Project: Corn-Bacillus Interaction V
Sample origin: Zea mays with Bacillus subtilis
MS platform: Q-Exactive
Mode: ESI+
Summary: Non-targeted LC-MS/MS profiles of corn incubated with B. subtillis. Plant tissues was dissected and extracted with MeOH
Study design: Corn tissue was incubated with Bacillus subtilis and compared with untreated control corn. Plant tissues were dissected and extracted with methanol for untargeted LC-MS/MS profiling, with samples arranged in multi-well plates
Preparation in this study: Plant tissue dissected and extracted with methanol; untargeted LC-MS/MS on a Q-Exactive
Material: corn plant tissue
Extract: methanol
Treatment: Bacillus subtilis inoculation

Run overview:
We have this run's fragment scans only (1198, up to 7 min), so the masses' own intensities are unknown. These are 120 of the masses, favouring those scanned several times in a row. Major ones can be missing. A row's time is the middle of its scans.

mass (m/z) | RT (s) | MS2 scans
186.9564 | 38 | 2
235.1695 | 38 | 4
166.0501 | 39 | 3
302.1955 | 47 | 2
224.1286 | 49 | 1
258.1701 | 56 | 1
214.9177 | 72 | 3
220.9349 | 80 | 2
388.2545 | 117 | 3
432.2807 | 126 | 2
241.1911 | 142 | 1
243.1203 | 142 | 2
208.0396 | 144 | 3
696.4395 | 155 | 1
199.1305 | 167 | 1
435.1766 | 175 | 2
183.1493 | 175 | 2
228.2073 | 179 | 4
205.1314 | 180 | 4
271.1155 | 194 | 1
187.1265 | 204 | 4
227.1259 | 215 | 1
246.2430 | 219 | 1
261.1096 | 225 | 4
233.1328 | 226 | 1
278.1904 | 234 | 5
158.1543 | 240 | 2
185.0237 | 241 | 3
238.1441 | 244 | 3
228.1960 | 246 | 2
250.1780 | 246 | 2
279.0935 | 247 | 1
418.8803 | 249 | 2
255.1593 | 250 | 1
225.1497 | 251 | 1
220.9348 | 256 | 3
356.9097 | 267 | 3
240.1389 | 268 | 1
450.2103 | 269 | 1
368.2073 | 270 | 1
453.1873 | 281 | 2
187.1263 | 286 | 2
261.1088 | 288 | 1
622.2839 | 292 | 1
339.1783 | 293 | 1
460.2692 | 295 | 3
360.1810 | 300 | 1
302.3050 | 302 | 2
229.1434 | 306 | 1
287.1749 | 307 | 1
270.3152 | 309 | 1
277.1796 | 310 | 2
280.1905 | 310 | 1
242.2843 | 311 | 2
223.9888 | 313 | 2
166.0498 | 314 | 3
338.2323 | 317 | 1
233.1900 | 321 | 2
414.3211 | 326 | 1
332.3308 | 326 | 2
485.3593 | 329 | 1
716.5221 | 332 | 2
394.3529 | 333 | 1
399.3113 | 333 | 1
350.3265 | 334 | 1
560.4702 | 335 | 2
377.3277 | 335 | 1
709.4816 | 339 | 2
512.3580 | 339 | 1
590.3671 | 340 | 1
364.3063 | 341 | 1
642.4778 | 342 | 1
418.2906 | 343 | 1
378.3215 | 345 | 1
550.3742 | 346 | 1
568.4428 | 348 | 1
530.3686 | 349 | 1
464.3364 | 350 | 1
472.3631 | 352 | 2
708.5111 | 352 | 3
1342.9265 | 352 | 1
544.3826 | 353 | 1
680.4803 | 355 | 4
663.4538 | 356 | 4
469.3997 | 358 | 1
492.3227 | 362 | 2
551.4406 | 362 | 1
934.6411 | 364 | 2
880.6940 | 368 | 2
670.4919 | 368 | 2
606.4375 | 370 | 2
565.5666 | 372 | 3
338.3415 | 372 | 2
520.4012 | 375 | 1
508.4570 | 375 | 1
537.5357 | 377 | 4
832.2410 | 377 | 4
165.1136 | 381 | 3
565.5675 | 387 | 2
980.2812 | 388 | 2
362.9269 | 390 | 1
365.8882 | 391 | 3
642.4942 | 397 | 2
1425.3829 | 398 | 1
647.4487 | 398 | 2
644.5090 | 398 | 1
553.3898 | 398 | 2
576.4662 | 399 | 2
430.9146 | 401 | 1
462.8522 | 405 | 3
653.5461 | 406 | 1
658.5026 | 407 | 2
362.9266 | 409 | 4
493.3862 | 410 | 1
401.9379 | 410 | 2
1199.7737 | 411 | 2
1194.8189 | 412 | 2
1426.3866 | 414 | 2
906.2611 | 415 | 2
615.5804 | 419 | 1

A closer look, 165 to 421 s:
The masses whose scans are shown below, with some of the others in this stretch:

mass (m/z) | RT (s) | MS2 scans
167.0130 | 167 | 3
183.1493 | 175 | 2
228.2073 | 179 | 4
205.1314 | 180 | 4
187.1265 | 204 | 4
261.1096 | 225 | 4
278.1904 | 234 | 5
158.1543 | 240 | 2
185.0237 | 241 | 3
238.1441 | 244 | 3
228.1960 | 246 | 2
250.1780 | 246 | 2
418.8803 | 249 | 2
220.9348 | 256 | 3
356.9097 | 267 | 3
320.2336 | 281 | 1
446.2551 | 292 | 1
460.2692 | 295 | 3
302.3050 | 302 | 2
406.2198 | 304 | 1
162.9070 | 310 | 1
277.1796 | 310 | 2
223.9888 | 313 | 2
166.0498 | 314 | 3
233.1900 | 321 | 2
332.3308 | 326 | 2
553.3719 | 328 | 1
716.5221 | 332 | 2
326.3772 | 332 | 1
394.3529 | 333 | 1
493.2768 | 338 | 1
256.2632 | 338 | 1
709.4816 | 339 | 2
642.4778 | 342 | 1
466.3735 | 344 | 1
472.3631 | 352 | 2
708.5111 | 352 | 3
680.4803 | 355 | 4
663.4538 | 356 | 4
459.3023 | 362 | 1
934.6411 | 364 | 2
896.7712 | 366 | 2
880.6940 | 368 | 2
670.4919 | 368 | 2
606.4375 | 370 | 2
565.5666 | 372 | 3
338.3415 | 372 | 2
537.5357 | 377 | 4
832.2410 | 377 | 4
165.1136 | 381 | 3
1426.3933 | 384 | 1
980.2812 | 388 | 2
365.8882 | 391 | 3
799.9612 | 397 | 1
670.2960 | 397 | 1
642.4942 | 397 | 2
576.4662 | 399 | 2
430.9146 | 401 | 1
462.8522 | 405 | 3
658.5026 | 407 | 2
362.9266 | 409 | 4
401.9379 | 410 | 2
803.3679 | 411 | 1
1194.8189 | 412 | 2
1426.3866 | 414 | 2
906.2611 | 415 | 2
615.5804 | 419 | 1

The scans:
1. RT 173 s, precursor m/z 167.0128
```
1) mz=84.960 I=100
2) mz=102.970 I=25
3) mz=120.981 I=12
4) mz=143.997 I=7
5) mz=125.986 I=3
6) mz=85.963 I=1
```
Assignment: Probably not a sample metabolite as such: calcium adduct ion, CaC5H7N2O2+. (p = 0.89)

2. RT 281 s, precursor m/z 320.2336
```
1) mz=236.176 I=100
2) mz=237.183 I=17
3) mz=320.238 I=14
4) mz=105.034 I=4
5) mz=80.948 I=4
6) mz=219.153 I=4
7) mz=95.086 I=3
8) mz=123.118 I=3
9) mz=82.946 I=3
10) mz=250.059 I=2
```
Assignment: Tentative formulas, best first: C18H30N3O2+ 0.54. Top candidate: [M+H]+ of C18H29N3O2. If C18H30N3O2+: peaks explained: 236.176 C13H22N3O+, 105.034 C7H5O+. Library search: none.

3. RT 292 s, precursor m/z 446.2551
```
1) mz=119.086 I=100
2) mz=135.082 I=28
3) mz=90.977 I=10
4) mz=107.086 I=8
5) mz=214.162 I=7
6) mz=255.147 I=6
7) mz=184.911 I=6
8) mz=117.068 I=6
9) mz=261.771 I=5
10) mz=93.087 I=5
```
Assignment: Tentative composition C25H36NO6+. A better scan would help confirm this. (p = 0.87).
Assigned peaks:
  119.086 C9H11+
  107.086 C8H11+

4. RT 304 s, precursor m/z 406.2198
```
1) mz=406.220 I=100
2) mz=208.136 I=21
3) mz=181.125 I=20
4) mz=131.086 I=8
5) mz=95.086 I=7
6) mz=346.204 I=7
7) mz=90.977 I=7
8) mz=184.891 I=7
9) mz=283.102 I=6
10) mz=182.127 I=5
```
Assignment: No formula scored well. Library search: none.

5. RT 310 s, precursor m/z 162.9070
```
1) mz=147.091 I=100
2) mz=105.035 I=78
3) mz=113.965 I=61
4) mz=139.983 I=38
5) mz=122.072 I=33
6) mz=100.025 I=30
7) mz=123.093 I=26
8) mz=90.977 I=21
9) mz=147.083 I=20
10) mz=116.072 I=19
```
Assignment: No formula scored well. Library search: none.

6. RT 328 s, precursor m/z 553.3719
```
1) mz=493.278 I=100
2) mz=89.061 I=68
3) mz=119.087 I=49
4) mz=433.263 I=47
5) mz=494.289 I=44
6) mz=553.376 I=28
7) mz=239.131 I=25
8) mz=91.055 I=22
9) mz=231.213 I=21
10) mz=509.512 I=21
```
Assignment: No formula scored well. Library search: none.

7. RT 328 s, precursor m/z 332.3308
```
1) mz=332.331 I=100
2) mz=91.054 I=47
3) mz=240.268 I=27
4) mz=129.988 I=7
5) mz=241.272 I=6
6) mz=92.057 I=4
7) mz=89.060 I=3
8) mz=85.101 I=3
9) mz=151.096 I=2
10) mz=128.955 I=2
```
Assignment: Benzyl-dimethyl-tetradecylammonium, CCCCCCCCCCCCCC[N+](C)(C)Cc1ccccc1 or a close isomer (C23H42N, [M]+). (p = 0.94). Class: Benzene and substituted derivatives.
Assigned peaks:
  332.331 C23H42N+ precursor
  240.268 C16H34N+ (loss of C7H8)
  91.054 C7H7+
  85.101 C6H13+

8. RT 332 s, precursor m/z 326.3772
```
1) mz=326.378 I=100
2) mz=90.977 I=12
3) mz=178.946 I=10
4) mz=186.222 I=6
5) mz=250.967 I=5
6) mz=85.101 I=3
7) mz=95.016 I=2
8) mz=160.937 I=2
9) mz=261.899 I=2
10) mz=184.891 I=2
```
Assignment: Tentative composition C22H48N+. The call may need more than this one scan.

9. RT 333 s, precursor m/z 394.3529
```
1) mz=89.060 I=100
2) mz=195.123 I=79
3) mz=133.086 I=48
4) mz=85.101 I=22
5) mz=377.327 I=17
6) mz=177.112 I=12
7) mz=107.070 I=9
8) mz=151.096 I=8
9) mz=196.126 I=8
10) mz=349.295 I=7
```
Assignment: Likely formula C21H44O5 ([M+NH4]+, ion C21H48NO5+). (p = 0.96). Class: Organooxygen compounds.
Assigned peaks:
  377.327 C21H45O5+ (loss of NH3)
  349.295 C19H41O5+ (loss of C2H7N)
  195.123 C8H19O5+
  151.096 C6H15O4+
  107.070 C4H11O3+
  85.101 C6H13+
Candidates for C21H44O5 [M+NH4]+, with the chance of each:
  2-[2-[2-(2-tridecoxyethoxy)ethoxy]ethoxy]ethanol, CCCCCCCCCCCCCOCCOCCOCCOCCO, p=0.13
  2-[2-[2-(2-tridecan-7-yloxyethoxy)ethoxy]ethoxy]ethanol, CCCCCCC(CCCCCC)OCCOCCOCCOCCO, p=0.06
  CCCCCCCCCCCC(C)OCCOCCOCCOCCO (in silico), p=0.04
  something else, p=0.77

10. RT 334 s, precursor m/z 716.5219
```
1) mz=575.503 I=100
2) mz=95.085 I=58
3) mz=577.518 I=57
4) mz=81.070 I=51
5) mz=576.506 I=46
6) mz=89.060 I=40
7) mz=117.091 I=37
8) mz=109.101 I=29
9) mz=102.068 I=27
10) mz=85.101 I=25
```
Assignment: Ion formula C39H75NO8P+; adduct and structure open. (p = 0.98). Class: Glycerophospholipids.
Assigned peaks:
  577.518 C37H69O4+
  575.503 C37H67O4+
  117.091 C6H13O2+
  109.101 C8H13+
  95.085 C7H11+
  85.101 C6H13+
  81.070 C6H9+

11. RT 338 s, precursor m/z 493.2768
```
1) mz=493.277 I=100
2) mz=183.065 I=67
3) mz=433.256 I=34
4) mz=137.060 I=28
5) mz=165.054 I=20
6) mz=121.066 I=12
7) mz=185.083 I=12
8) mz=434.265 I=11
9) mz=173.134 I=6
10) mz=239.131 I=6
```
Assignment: Tentative composition C25H42NaO8+. (p = 0.63).
Assigned peaks:
  493.277 C25H42NaO8+ precursor
  433.256 C23H38NaO6+ (loss of C2H4O2)
  183.065 C9H11O4+
  165.054 C9H9O3+
  137.060 C8H9O2+

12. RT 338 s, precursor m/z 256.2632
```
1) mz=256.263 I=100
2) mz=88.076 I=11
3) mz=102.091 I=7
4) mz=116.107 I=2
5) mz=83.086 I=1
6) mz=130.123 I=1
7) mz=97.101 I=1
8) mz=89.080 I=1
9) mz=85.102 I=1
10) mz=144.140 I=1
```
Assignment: C16H33NO, [M+H]+: Palmitamide or an isomer (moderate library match). C(CCCCCCC)CCCCCCCC(N)=O Shorthand FA 16:0 amide. Chain isomers are possible. Compound class: Lipids and lipid-like molecules / Fatty Acyls.
Assigned peaks:
  256.263 C16H34NO+ precursor
  130.123 C7H16NO+
  116.107 C6H14NO+
  102.091 C5H12NO+
  97.101 C7H13+
  88.076 C4H10NO+
  85.102 C6H13+
  83.086 C6H11+

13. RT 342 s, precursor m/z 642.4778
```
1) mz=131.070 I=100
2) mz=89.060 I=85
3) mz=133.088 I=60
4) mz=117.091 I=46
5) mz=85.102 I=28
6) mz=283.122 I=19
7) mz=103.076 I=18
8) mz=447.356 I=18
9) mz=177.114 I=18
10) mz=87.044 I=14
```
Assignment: Likely formula C32H64O11 ([M+NH4]+, ion C32H68NO11+). (p = 0.77).
Assigned peaks:
  177.114 C11H15NO+•
  131.070 C6H11O3+
  117.091 C6H13O2+
  103.076 C5H11O2+
  89.060 C4H9O2+
  87.044 C4H7O2+
  85.102 C6H13+
Candidates, with the chance of each:
  CCCCCCCCCCCCOCCOCCOCCOCCOCCOCCOCCOCCOCCC(=O)OC as [M+NH4]+, p=0.27
  CCCCCCCCCCCCOCCOCCOCCOCCOCCOCCOCCOCCOCCOC(C)=O as [M+NH4]+, p=0.19
  CCCCCCCCCCOCCOCCOCCOCCOCCOCCOCCOCCOCCOCCOCCN as [M+H]+, p=0.06
  CCCCCCCCCCCCCC(=O)OCCOCCOCCOCCOCCOCCOCCOCCOCCO as [M+NH4]+, p=0.04
  something else, p=0.44

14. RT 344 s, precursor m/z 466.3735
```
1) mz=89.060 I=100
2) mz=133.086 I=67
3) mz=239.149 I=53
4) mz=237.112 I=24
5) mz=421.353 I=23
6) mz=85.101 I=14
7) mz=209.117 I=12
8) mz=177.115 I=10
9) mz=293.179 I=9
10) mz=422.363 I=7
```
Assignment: Likely formula C24H48O7 ([M+NH4]+, ion C24H52NO7+). (p = 0.94). Class: Carboxylic acids and derivatives.
Assigned peaks:
  421.353 C23H49O6+ (loss of CH3NO)
  239.149 C10H23O6+
  209.117 C12H17O3+
  85.101 C6H13+

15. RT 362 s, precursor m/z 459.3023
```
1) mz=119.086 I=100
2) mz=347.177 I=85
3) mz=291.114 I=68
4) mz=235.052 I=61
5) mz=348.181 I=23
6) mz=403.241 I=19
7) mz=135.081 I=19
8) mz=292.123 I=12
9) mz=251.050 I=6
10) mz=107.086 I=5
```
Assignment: Likely formula C28H43O3P ([M+H]+, ion C28H44O3P+). (p = 0.87). Class: Benzene and substituted derivatives.
Assigned peaks:
  403.241 C24H36O3P+ (loss of C4H8)
  347.177 C20H28O3P+
  292.123 C16H21O3P+•
  291.114 C16H20O3P+
  235.052 C12H12O3P+
  119.086 C9H11+
  107.086 C8H11+
Candidates for C28H43O3P [M+H]+, with the chance of each:
  bis(2,4-ditert-butylphenyl) hydrogen phosphite, CC(C)(C)c1ccc(OP(O)Oc2ccc(C(C)(C)C)cc2C(C)(C)C)c(C(C)(C)C)c1, p=0.49
  bis(3,5-ditert-butylphenyl) hydrogen phosphite, CC(C)(C)c1cc(OP(O)Oc2cc(C(C)(C)C)cc(C(C)(C)C)c2)cc(C(C)(C)C)c1, p=0.03
  bis(3,4-ditert-butylphenyl) hydrogen phosphite, CC(C)(C)c1ccc(OP(O)Oc2ccc(C(C)(C)C)c(C(C)(C)C)c2)cc1C(C)(C)C, p=0.03
  something else, p=0.45

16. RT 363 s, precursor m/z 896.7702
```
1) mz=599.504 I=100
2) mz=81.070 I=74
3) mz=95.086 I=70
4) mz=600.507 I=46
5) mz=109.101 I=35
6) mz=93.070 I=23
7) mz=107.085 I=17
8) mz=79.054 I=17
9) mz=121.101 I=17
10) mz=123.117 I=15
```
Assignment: triacylglycerol; TG 54:6; C57H98O6; [M+NH4]+. Only the total of carbons and double bonds is known.
Assigned peaks:
  599.504 C39H67O4+
  123.117 C9H15+
  121.101 C9H13+
  109.101 C8H13+
  107.085 C8H11+
  95.086 C7H11+
  93.070 C7H9+
  81.070 C6H9+
  79.054 C6H7+

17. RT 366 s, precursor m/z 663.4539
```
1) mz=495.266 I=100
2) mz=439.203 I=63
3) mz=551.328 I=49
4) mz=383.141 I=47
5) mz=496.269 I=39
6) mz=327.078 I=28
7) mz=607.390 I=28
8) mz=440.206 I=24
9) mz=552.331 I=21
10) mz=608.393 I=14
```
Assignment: C42H63O4P, [M+H]+: Tris(2,4-di-tert-butylphenyl)phosphate or an isomer (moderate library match). CC(C)(C)c1ccc(OP(=O)(Oc2ccc(C(C)(C)C)cc2C(C)(C)C)Oc2ccc(C(C)(C)C)cc2C(C)(C)C)c(C(C)(C)C)c1. Belongs to Organic acids and derivatives / Organic phosphoric acids and derivatives.
Assigned peaks:
  607.390 C38H56O4P+ (loss of C4H8)
  551.328 C34H48O4P+
  495.266 C30H40O4P+
  439.203 C26H32O4P+
  383.141 C22H24O4P+
  327.078 C18H16O4P+

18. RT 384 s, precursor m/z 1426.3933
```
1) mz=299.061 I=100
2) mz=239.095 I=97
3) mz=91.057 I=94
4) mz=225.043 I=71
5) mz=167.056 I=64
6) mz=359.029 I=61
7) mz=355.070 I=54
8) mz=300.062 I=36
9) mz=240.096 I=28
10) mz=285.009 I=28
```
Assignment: Likely siloxane background ion. (p = 0.95)

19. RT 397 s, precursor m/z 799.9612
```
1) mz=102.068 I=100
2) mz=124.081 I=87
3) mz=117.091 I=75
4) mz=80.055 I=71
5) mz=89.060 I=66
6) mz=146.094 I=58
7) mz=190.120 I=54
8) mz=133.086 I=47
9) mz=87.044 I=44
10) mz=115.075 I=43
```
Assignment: No formula scored well. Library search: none.

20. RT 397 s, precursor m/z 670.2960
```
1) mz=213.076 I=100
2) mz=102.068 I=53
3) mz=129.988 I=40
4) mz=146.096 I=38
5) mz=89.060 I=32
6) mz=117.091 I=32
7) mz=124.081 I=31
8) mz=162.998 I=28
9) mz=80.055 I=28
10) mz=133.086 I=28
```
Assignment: No formula scored well. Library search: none.

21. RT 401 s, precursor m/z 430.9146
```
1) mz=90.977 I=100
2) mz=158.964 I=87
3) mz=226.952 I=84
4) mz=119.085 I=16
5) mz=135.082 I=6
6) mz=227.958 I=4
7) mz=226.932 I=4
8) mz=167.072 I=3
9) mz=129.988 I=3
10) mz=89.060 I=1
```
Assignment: Likely salt cluster ion. (p = 0.84)

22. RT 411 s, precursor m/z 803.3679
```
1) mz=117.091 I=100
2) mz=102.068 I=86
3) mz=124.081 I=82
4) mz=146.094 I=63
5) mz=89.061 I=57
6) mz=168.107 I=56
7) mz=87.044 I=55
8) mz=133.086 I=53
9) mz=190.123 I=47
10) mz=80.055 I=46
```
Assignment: No formula scored well. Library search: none.

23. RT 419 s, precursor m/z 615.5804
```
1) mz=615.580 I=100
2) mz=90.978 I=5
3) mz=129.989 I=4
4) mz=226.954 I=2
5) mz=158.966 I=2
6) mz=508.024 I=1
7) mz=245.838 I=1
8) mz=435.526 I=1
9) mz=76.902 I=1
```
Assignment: Likely inorganic or metal-containing ion. (p = 0.80)

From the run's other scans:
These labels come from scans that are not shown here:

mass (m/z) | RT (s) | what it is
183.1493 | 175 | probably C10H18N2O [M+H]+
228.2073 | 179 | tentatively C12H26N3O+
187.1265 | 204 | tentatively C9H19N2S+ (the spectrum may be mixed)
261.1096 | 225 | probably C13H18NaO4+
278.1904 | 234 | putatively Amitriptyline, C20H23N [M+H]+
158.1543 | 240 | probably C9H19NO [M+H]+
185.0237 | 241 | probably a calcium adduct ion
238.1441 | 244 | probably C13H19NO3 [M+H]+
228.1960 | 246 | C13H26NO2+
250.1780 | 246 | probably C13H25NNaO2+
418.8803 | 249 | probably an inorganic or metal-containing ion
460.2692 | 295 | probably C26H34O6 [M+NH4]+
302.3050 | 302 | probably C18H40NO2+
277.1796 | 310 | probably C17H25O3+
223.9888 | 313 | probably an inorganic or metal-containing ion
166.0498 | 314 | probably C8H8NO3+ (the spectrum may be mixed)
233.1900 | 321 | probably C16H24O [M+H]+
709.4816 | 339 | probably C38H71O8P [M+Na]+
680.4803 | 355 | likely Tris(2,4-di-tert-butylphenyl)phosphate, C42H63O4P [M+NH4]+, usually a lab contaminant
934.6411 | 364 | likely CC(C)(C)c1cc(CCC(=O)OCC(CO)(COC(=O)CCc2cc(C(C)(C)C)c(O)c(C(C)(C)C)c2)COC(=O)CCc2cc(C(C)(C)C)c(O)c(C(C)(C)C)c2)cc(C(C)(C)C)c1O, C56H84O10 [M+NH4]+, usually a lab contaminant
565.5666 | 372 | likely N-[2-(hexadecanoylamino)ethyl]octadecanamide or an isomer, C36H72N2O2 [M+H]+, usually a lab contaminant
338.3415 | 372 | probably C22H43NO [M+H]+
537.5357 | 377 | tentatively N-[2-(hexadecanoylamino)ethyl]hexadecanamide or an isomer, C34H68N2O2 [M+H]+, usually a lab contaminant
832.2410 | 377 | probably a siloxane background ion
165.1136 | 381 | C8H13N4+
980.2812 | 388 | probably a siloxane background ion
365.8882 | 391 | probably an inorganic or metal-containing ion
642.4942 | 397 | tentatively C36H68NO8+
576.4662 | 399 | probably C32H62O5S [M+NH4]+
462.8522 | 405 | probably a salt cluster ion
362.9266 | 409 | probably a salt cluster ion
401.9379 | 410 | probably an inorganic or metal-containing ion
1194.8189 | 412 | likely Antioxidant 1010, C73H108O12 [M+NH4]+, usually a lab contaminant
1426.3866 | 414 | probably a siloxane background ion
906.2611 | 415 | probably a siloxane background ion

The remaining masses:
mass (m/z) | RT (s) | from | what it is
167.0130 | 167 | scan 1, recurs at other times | probably a calcium adduct ion (perhaps background, or a peak's tail)
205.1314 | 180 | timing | probably [M+Na]+ of the molecule that gives 183.1493 (C10H18N2O)
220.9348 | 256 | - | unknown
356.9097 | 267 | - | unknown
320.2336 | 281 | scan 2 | unknown
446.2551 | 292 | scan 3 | tentatively C25H36NO6+
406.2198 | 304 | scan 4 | unknown
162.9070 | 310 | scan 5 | unknown
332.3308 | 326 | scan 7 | Benzyl-dimethyl-tetradecylammonium or an isomer, C23H42N [M]+, usually a lab contaminant
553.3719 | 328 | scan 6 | unknown
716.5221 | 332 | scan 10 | C39H75NO8P+
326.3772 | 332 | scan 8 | tentatively C22H48N+
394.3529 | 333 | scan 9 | probably C21H44O5 [M+NH4]+
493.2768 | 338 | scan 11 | tentatively C25H42NaO8+
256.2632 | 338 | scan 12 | tentatively Palmitamide or an isomer, C16H33NO [M+H]+, usually a lab contaminant
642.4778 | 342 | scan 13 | probably C32H64O11 [M+NH4]+
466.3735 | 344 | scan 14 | probably C24H48O7 [M+NH4]+
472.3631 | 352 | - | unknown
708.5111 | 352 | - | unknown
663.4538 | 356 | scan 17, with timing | probably [M+H]+ of the molecule that gives 680.4803 (likely Tris(2,4-di-tert-butylphenyl)phosphate), usually a lab contaminant
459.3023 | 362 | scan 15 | probably C28H43O3P [M+H]+
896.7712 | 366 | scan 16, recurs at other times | TG 54:6, C57H98O6 [M+NH4]+ (perhaps background, or a peak's tail)
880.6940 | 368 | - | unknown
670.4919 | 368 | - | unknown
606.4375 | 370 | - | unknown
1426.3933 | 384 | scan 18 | probably a siloxane background ion
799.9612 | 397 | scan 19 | unknown
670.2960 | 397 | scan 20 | unknown
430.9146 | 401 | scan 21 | probably a salt cluster ion
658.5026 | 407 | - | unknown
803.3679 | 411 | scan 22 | unknown
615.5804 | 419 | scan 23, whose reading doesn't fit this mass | unknown

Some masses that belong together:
- At 175 s, 2 masses probably come from one molecule, C10H18N2O: 183.1493 [M+H]+ and 205.1314 [M+Na]+.
- At 355 s, 2 masses probably come from one molecule, likely Tris(2,4-di-tert-butylphenyl)phosphate (C42H63O4P), usually a lab contaminant: 680.4803 [M+NH4]+ and 663.4538 [M+H]+.